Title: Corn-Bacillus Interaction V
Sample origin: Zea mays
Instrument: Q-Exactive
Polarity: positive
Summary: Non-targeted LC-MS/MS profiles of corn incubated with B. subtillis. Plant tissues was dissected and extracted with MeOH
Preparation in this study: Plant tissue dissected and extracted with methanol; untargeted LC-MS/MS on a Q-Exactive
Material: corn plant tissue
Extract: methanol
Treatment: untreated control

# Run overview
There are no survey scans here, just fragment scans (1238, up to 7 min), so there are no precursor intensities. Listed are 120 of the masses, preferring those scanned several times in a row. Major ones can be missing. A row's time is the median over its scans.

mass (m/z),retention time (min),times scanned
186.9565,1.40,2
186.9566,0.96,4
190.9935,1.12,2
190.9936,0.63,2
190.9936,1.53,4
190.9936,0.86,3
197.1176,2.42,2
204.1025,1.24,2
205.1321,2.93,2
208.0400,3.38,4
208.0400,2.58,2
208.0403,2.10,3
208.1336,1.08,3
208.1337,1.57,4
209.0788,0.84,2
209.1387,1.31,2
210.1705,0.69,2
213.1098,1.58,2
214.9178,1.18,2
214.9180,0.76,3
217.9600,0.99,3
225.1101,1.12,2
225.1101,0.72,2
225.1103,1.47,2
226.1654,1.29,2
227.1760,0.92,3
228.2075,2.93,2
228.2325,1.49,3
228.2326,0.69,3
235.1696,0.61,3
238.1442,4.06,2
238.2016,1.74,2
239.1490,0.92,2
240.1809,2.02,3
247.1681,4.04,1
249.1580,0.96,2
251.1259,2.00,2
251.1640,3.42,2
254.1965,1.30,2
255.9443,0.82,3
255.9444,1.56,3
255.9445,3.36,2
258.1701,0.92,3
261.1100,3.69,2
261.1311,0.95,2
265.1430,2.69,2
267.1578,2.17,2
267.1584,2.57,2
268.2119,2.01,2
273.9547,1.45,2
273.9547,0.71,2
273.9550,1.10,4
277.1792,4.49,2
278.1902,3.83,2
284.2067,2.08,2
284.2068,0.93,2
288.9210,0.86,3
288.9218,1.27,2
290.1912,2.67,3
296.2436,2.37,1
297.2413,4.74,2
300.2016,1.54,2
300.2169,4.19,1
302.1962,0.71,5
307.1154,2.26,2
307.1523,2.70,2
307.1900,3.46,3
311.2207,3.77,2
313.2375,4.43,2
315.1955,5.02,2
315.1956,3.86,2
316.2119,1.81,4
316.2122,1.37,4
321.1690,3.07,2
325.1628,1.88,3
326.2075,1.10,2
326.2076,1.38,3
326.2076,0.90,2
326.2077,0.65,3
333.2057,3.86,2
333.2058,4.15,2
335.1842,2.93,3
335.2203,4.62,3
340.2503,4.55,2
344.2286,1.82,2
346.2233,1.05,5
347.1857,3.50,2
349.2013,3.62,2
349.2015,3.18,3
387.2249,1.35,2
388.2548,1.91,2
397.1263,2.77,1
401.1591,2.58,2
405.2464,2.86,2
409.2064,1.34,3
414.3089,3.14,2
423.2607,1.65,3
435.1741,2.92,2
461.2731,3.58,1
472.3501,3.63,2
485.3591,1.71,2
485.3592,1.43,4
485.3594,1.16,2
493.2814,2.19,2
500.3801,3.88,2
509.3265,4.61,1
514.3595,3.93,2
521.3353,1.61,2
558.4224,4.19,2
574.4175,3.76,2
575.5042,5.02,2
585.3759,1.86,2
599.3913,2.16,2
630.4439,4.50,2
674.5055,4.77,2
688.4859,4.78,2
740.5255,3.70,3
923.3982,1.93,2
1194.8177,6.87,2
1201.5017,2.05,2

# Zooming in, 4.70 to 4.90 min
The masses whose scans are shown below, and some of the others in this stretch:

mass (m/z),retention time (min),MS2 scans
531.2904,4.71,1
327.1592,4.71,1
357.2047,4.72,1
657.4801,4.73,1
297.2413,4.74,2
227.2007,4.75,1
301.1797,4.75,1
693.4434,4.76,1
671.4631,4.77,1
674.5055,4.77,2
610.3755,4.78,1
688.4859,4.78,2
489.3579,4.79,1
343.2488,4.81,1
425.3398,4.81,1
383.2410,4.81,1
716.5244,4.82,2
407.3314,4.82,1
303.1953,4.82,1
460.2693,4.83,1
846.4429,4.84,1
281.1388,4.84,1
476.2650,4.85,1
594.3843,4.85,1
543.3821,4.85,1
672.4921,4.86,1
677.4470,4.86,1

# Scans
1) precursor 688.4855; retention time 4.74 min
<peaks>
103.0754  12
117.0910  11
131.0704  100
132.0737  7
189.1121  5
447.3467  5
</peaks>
Likely formula C33H66O13 ([M+NH4]+, ion C33H70NO13+). (p = 0.97).
Candidates for C33H66O13 [M+NH4]+, with the chance of each: CC(O)COC(C)COC(C)COC(C)COC(C)COC(C)COC(C)COC(C)COC(C)COC(C)COC(C)C(=O)O (in silico) (0.12); CC(O)COC(C)COC(C)COC(C)COC(C)COC(C)COC(C)COC(C)COC(C)COC(C)COCCC(=O)O (0.06); something else (0.82)
Peak formulas, by exact mass: m/z 103.0754 C5H11O2+; m/z 117.0910 C6H13O2+; m/z 131.0704 C6H11O3+; m/z 189.1121 C9H17O4+

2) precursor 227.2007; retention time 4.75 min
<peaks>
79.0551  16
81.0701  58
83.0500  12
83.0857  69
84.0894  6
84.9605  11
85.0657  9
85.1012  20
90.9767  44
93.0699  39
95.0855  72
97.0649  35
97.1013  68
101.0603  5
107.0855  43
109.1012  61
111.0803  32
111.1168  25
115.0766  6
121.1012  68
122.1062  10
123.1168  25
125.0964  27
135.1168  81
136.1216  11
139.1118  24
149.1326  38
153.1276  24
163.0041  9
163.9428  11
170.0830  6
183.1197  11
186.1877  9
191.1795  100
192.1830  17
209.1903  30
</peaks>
Likely formula C14H26O2 ([M+H]+, ion C14H27O2+). (p = 0.95).
Candidates, with the chance of each: delta-Tetradecalactone, CCCCCCCCCC1CCCC(=O)O1 as [M+H]+ (0.25); gamma-Tetradecalactone, CCCCCCCCCCC1CCC(=O)O1 as [M+H]+ (0.07); hydroxytetradecanoate, CCCCCCCCCCCC(O)CC(=O)O as [M+H-H2O]+ (0.06); something else (0.62)
Peak formulas, by exact mass: m/z 79.0551 C6H7+; m/z 81.0701 C6H9+; m/z 83.0500 C5H7O+; m/z 83.0857 C6H11+; m/z 85.0657 C5H9O+; m/z 85.1012 C6H13+; m/z 93.0699 C7H9+; m/z 95.0855 C7H11+; m/z 97.0649 C6H9O+; m/z 97.1013 C7H13+; m/z 101.0603 C5H9O2+; m/z 107.0855 C8H11+; m/z 109.1012 C8H13+; m/z 111.0803 C7H11O+; m/z 111.1168 C8H15+; m/z 121.1012 C9H13+; m/z 123.1168 C9H15+; m/z 125.0964 C8H13O+; m/z 139.1118 C9H15O+; m/z 149.1326 C11H17+; m/z 153.1276 C10H17O+; m/z 191.1795 C14H23+; m/z 209.1903 C14H25O+

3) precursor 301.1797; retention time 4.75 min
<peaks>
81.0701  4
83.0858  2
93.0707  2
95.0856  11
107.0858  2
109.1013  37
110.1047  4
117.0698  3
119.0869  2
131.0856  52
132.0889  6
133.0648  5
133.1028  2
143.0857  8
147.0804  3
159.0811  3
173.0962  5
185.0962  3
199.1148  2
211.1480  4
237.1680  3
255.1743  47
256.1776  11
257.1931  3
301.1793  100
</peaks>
Composition C19H25O3+; not identified further. (p = 1.00). Class: Prenol lipids.
Peak formulas, by exact mass: m/z 81.0701 C6H9+; m/z 83.0858 C6H11+; m/z 93.0707 C7H9+; m/z 95.0856 C7H11+; m/z 107.0858 C8H11+; m/z 109.1013 C8H13+; m/z 117.0698 C9H9+; m/z 131.0856 C10H11+; m/z 133.0648 C9H9O+; m/z 143.0857 C11H11+; m/z 147.0804 C10H11O+; m/z 159.0811 C11H11O+; m/z 173.0962 C12H13O+; m/z 185.0962 C13H13O+; m/z 211.1480 C16H19+; m/z 255.1743 C18H23O+; m/z 301.1793 precursor

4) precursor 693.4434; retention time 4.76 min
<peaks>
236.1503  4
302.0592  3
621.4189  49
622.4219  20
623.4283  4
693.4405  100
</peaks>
Elutes with scan 1, and the two masses fit one molecule, C33H66O13, as [M+NH4]+ there and [M+Na]+ here. The ion is then C33H66NaO13+.

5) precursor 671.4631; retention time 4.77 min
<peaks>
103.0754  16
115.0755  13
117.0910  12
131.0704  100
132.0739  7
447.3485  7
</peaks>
Fragments with one fitting formula: 131.0704 C6H11O3+, 115.0755 C6H11O2+. No formula scored well. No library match.

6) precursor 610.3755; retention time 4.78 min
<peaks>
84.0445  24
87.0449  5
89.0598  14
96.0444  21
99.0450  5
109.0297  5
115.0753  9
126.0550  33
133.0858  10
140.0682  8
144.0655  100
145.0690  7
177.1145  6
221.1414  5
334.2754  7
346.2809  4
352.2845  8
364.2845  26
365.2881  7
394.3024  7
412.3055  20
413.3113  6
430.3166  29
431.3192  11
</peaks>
Fragments with one fitting formula: 144.0655 C6H10NO3+, 99.0450 C5H7O2+, 89.0598 C4H9O2+, 87.0449 C4H7O2+, 84.0445 C4H6NO+. Possible markers: 84.0445 (glutamate or glutamine fragment). No formula scored well. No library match.

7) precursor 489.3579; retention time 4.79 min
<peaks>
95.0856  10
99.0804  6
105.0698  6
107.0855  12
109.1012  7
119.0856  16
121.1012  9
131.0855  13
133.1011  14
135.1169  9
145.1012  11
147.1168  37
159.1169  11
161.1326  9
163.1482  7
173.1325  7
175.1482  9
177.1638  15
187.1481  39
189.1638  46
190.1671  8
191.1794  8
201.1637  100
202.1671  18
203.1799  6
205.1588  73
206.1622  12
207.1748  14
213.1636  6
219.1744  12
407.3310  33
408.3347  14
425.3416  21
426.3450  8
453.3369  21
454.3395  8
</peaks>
Level 2: euscaphic acid | C30H48O5 | [M+H]+ | CC1CCC2(C(=O)O)CCC3(C)C(=CCC4C5(C)CC(O)C(O)C(C)(C)C5CCC43C)C2C1(C)O Ambiguous: arjunic acid (CC1(C)CCC2(C(=O)O)CCC3(C)C(=CCC4C5(C)CC(O)C(O)C(C)(C)C5CCC43C)C2C1O) fits too. (Prenol lipids).
Peak formulas, by exact mass: m/z 105.0698 C8H9+; m/z 107.0855 C8H11+; m/z 109.1012 C8H13+; m/z 119.0856 C9H11+; m/z 121.1012 C9H13+; m/z 131.0855 C10H11+; m/z 133.1011 C10H13+; m/z 135.1169 C10H15+; m/z 145.1012 C11H13+; m/z 147.1168 C11H15+; m/z 159.1169 C12H15+; m/z 161.1326 C12H17+; m/z 173.1325 C13H17+; m/z 175.1482 C13H19+; m/z 177.1638 C13H21+; m/z 187.1481 C14H19+; m/z 189.1638 C14H21+; m/z 191.1794 C14H23+; m/z 201.1637 C15H21+; m/z 205.1588 C14H21O+; m/z 207.1748 C14H23O+; m/z 213.1636 C16H21+; m/z 219.1744 C15H23O+; m/z 407.3310 C29H43O+; m/z 425.3416 C29H45O2+; m/z 453.3369 C30H45O3+

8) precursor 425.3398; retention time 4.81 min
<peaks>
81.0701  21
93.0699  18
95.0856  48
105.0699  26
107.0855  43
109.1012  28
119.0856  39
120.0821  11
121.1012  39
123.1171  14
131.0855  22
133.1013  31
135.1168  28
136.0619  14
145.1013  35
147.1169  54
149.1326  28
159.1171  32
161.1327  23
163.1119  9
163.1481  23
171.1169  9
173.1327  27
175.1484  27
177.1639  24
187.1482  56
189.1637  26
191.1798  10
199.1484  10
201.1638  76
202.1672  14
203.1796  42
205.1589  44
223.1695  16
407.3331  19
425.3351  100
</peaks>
Formula candidates: C29H45O2+, score 0.70; C24H45N2O4+, score 0.15; C27H46NaO2+, score 0.11. Under C29H45O2+: fragment formulas: 407.3331 C29H43O+, 223.1695 C14H23O2+, 205.1589 C14H21O+, 203.1796 C15H23+, 201.1638 C15H21+, 199.1484 C15H19+, 191.1798 C14H23+, 189.1637 C14H21+, 187.1482 C14H19+, 177.1639 C13H21+, 175.1484 C13H19+, 173.1327 C13H17+, 171.1169 C13H15+, 163.1481 C12H19+, 163.1119 C11H15O+, 161.1327 C12H17+, 159.1171 C12H15+, 149.1326 C11H17+, 147.1169 C11H15+, 145.1013 C11H13+, 135.1168 C10H15+, 133.1013 C10H13+, 131.0855 C10H11+, 123.1171 C9H15+, 121.1012 C9H13+, 119.0856 C9H11+, 109.1012 C8H13+, 107.0855 C8H11+, 105.0699 C8H9+, 95.0856 C7H11+, 93.0699 C7H9+, 81.0701 C6H9+. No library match.

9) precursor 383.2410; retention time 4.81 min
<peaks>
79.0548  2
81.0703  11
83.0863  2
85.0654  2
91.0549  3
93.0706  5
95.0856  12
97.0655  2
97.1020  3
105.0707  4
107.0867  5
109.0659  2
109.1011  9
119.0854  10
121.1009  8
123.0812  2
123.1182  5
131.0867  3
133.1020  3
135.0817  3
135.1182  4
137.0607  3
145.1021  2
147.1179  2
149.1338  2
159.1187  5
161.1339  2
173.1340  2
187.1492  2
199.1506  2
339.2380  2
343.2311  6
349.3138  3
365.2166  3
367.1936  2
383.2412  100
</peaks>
Composition C19H36NaO6+; not identified further. Another ion of the same compound would help confirm this. (p = 0.92).
Peak formulas, by exact mass: m/z 79.0548 C6H7+; m/z 81.0703 C6H9+; m/z 83.0863 C6H11+; m/z 85.0654 C5H9O+; m/z 91.0549 C7H7+; m/z 93.0706 C7H9+; m/z 95.0856 C7H11+; m/z 97.0655 C6H9O+; m/z 97.1020 C7H13+; m/z 105.0707 C8H9+; m/z 109.0659 C7H9O+; m/z 109.1011 C8H13+; m/z 119.0854 C9H11+; m/z 121.1009 C9H13+; m/z 123.0812 C8H11O+; m/z 133.1020 C10H13+; m/z 137.0607 C8H9O2+; m/z 145.1021 C11H13+; m/z 147.1179 C11H15+; m/z 187.1492 C14H19+; m/z 383.2412 precursor

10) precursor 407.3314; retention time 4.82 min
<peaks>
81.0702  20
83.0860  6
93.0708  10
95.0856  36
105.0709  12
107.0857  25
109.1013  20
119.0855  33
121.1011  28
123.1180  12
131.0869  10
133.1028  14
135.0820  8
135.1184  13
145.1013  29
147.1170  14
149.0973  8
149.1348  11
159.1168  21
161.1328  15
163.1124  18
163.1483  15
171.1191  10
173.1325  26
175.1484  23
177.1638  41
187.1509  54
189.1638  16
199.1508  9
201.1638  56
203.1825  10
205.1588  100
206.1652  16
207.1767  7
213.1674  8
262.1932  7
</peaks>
Composition C29H43O+; not identified further. (p = 0.97).
Peak formulas, by exact mass: m/z 81.0702 C6H9+; m/z 83.0860 C6H11+; m/z 93.0708 C7H9+; m/z 95.0856 C7H11+; m/z 105.0709 C8H9+; m/z 107.0857 C8H11+; m/z 109.1013 C8H13+; m/z 119.0855 C9H11+; m/z 121.1011 C9H13+; m/z 145.1013 C11H13+; m/z 147.1170 C11H15+; m/z 159.1168 C12H15+; m/z 161.1328 C12H17+; m/z 163.1124 C11H15O+; m/z 163.1483 C12H19+; m/z 173.1325 C13H17+; m/z 175.1484 C13H19+; m/z 177.1638 C13H21+; m/z 189.1638 C14H21+; m/z 201.1638 C15H21+; m/z 205.1588 C14H21O+

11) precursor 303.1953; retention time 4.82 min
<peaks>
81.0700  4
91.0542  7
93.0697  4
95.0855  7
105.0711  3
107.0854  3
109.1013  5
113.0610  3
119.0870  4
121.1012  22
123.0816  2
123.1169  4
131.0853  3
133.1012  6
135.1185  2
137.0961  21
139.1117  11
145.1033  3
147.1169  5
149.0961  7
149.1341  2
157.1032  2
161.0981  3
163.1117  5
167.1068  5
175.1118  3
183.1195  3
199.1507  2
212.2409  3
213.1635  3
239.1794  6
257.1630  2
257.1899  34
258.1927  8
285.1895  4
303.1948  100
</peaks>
Composition C19H27O3+; not identified further. (p = 1.00). Class: Prenol lipids.
Peak formulas, by exact mass: m/z 81.0700 C6H9+; m/z 91.0542 C7H7+; m/z 93.0697 C7H9+; m/z 95.0855 C7H11+; m/z 107.0854 C8H11+; m/z 109.1013 C8H13+; m/z 121.1012 C9H13+; m/z 123.1169 C9H15+; m/z 131.0853 C10H11+; m/z 133.1012 C10H13+; m/z 137.0961 C9H13O+; m/z 139.1117 C9H15O+; m/z 147.1169 C11H15+; m/z 149.0961 C10H13O+; m/z 163.1117 C11H15O+; m/z 167.1068 C10H15O2+; m/z 175.1118 C12H15O+; m/z 213.1635 C16H21+; m/z 239.1794 C18H23+; m/z 257.1899 C18H25O+; m/z 303.1948 precursor

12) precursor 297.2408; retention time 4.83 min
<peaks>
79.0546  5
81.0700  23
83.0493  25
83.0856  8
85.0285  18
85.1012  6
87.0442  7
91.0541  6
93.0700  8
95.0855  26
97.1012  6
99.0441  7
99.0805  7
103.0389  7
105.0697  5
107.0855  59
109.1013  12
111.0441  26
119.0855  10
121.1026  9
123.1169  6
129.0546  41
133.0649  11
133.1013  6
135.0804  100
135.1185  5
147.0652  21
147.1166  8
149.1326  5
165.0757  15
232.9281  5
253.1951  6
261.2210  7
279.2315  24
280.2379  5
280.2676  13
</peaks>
Composition C18H33O3+; not identified further. (p = 0.92).
Peak formulas, by exact mass: m/z 79.0546 C6H7+; m/z 81.0700 C6H9+; m/z 83.0493 C5H7O+; m/z 83.0856 C6H11+; m/z 85.0285 C4H5O2+; m/z 85.1012 C6H13+; m/z 87.0442 C4H7O2+; m/z 91.0541 C7H7+; m/z 93.0700 C7H9+; m/z 95.0855 C7H11+; m/z 97.1012 C7H13+; m/z 99.0441 C5H7O2+; m/z 99.0805 C6H11O+; m/z 103.0389 C4H7O3+; m/z 105.0697 C8H9+; m/z 107.0855 C8H11+; m/z 109.1013 C8H13+; m/z 111.0441 C6H7O2+; m/z 119.0855 C9H11+; m/z 123.1169 C9H15+; m/z 129.0546 C6H9O3+; m/z 133.0649 C9H9O+; m/z 133.1013 C10H13+; m/z 135.0804 C9H11O+; m/z 147.1166 C11H15+; m/z 149.1326 C11H17+; m/z 261.2210 C18H29O+; m/z 279.2315 C18H31O2+

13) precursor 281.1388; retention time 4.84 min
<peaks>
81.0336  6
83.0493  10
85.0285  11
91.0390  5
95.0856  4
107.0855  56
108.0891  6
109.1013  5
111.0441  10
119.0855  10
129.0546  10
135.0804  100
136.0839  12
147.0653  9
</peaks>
Composition C15H21O5+; not identified further. (p = 0.99).
Candidates for C15H22O6 [M+H-H2O]+, with the chance of each: Cc1ccc(C2OC(CO)C(O)C(C(O)CO)O2)cc1C (0.09); Cc1ccc(C2OCC(O)C(C(O)C(O)CO)O2)c(C)c1 (0.05); something else (0.86)
Peak formulas, by exact mass: m/z 81.0336 C5H5O+; m/z 83.0493 C5H7O+; m/z 85.0285 C4H5O2+; m/z 91.0390 C3H7O3+; m/z 95.0856 C7H11+; m/z 107.0855 C8H11+; m/z 109.1013 C8H13+; m/z 111.0441 C6H7O2+; m/z 119.0855 C9H11+; m/z 129.0546 C6H9O3+; m/z 135.0804 C9H11O+; m/z 147.0653 C6H11O4+

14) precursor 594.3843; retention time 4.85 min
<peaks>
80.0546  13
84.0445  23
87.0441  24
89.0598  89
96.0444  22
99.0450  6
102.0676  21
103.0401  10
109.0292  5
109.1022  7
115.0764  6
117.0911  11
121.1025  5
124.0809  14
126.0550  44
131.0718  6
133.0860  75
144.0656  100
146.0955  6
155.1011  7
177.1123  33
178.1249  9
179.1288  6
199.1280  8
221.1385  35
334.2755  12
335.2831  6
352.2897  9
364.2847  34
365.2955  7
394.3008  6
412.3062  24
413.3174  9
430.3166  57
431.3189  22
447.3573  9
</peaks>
Likely formula C29H55NO11 ([M+H]+, ion C29H56NO11+). (p = 0.74).
Peak formulas, by exact mass: m/z 84.0445 C4H6NO+; m/z 87.0441 C4H7O2+; m/z 89.0598 C4H9O2+; m/z 96.0444 C5H6NO+; m/z 99.0450 C5H7O2+; m/z 109.0292 C6H5O2+; m/z 109.1022 C8H13+; m/z 115.0764 C6H11O2+; m/z 117.0911 C6H13O2+; m/z 126.0550 C6H8NO2+; m/z 133.0860 C6H13O3+; m/z 144.0656 C6H10NO3+; m/z 177.1123 C8H17O4+; m/z 179.1288 C8H19O4+; m/z 221.1385 C10H21O5+; m/z 412.3062 C23H42NO5+; m/z 430.3166 C23H44NO6+

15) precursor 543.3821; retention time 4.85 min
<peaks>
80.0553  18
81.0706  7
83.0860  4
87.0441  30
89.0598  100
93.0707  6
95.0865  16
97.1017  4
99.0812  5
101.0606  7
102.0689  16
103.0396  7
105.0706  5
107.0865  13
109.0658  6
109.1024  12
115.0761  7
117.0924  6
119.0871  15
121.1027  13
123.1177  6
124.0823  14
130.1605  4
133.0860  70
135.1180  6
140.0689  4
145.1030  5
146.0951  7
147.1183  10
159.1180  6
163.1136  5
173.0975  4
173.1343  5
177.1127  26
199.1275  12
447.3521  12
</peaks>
Fragments with one fitting formula: 123.1177 C9H15+, 115.0761 C6H11O2+, 105.0706 C8H9+, 103.0396 C4H7O3+, 101.0606 C5H9O2+, 99.0812 C6H11O+, 93.0707 C7H9+, 89.0598 C4H9O2+, 87.0441 C4H7O2+, 81.0706 C6H9+. Possible markers: 89.0598 (polyethylene glycol unit). No formula scored well. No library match.

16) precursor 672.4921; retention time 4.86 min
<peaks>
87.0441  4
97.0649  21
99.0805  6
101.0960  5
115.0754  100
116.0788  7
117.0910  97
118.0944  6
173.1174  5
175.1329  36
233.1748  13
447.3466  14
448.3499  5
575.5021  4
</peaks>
Likely formula C33H66O12 ([M+NH4]+, ion C33H70NO12+). (p = 0.84).
Candidates for C33H66O12 [M+NH4]+, with the chance of each: CC(O)COC(C)COC(C)COC(C)COC(C)COC(C)COC(C)COC(C)COC(C)COC(C)COCC1CO1 (in silico) (0.13); something else (0.87)
Peak formulas, by exact mass: m/z 87.0441 C4H7O2+; m/z 97.0649 C6H9O+; m/z 99.0805 C6H11O+; m/z 101.0960 C6H13O+; m/z 115.0754 C6H11O2+; m/z 117.0910 C6H13O2+; m/z 173.1174 C9H17O3+; m/z 175.1329 C9H19O3+; m/z 233.1748 C12H25O4+

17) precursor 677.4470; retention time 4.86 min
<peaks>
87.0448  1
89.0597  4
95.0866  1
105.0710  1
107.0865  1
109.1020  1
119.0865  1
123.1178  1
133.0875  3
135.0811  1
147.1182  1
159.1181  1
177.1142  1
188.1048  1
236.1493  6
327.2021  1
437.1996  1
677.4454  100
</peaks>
Appears at about the same time as scan 16, and together they fit one molecule, C33H66O12, as [M+NH4]+ there and [M+Na]+ here. The ion is then C33H66NaO12+.

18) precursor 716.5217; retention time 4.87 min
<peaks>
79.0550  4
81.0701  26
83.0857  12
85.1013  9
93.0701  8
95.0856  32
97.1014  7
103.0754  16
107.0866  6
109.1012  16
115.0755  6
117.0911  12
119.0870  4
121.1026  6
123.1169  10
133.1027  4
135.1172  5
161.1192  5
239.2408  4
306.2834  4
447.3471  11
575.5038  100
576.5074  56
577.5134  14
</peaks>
phosphatidylethanolamine; PE 34:2; C39H74NO8P; [M+H]+.
Peak formulas, by exact mass: m/z 79.0550 C6H7+; m/z 81.0701 C6H9+; m/z 83.0857 C6H11+; m/z 85.1013 C6H13+; m/z 93.0701 C7H9+; m/z 95.0856 C7H11+; m/z 97.1014 C7H13+; m/z 103.0754 C5H11O2+; m/z 109.1012 C8H13+; m/z 115.0755 C6H11O2+; m/z 117.0911 C6H13O2+; m/z 123.1169 C9H15+; m/z 135.1172 C10H15+; m/z 447.3471 C28H47O4+; m/z 575.5038 C37H67O4+

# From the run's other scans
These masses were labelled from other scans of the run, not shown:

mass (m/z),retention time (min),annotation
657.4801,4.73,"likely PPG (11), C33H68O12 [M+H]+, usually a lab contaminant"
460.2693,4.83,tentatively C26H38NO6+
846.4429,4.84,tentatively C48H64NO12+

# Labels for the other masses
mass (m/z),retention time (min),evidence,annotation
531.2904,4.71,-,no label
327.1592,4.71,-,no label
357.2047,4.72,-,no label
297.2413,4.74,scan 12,C18H33O3+
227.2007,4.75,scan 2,probably C14H26O2 [M+H]+
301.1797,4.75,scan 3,C19H25O3+
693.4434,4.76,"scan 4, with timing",probably [M+Na]+ of the molecule that gives 688.4859 (C33H66O13)
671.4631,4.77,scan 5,no label
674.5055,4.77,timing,"probably [M+NH4]+ of the molecule that gives 657.4801 (likely PPG (11)), usually a lab contaminant"
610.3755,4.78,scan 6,no label
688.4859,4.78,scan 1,probably C33H66O13 [M+NH4]+
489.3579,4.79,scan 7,"putatively euscaphic acid or an isomer, C30H48O5 [M+H]+"
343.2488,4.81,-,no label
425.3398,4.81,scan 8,no label
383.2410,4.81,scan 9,probably C19H36NaO6+
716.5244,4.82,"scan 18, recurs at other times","PE 34:2, C39H74NO8P [M+H]+ (perhaps background, or a peak's tail)"
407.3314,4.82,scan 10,C29H43O+
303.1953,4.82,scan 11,C19H27O3+
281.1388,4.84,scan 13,C15H21O5+
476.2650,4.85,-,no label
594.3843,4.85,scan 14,probably C29H55NO11 [M+H]+
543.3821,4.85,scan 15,no label
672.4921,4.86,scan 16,probably C33H66O12 [M+NH4]+
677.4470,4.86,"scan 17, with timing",probably [M+Na]+ of the molecule that gives 672.4921 (C33H66O12)

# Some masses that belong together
- At 4.73 min, 2 masses probably come from one molecule, likely PPG (11) (C33H68O12), usually a lab contaminant: 657.4801 [M+H]+ and 674.5055 [M+NH4]+.
- At 4.78 min, 2 masses probably come from one molecule, C33H66O13: 688.4859 [M+NH4]+ and 693.4434 [M+Na]+.
- At 4.86 min, 2 masses probably come from one molecule, C33H66O12: 672.4921 [M+NH4]+ and 677.4470 [M+Na]+.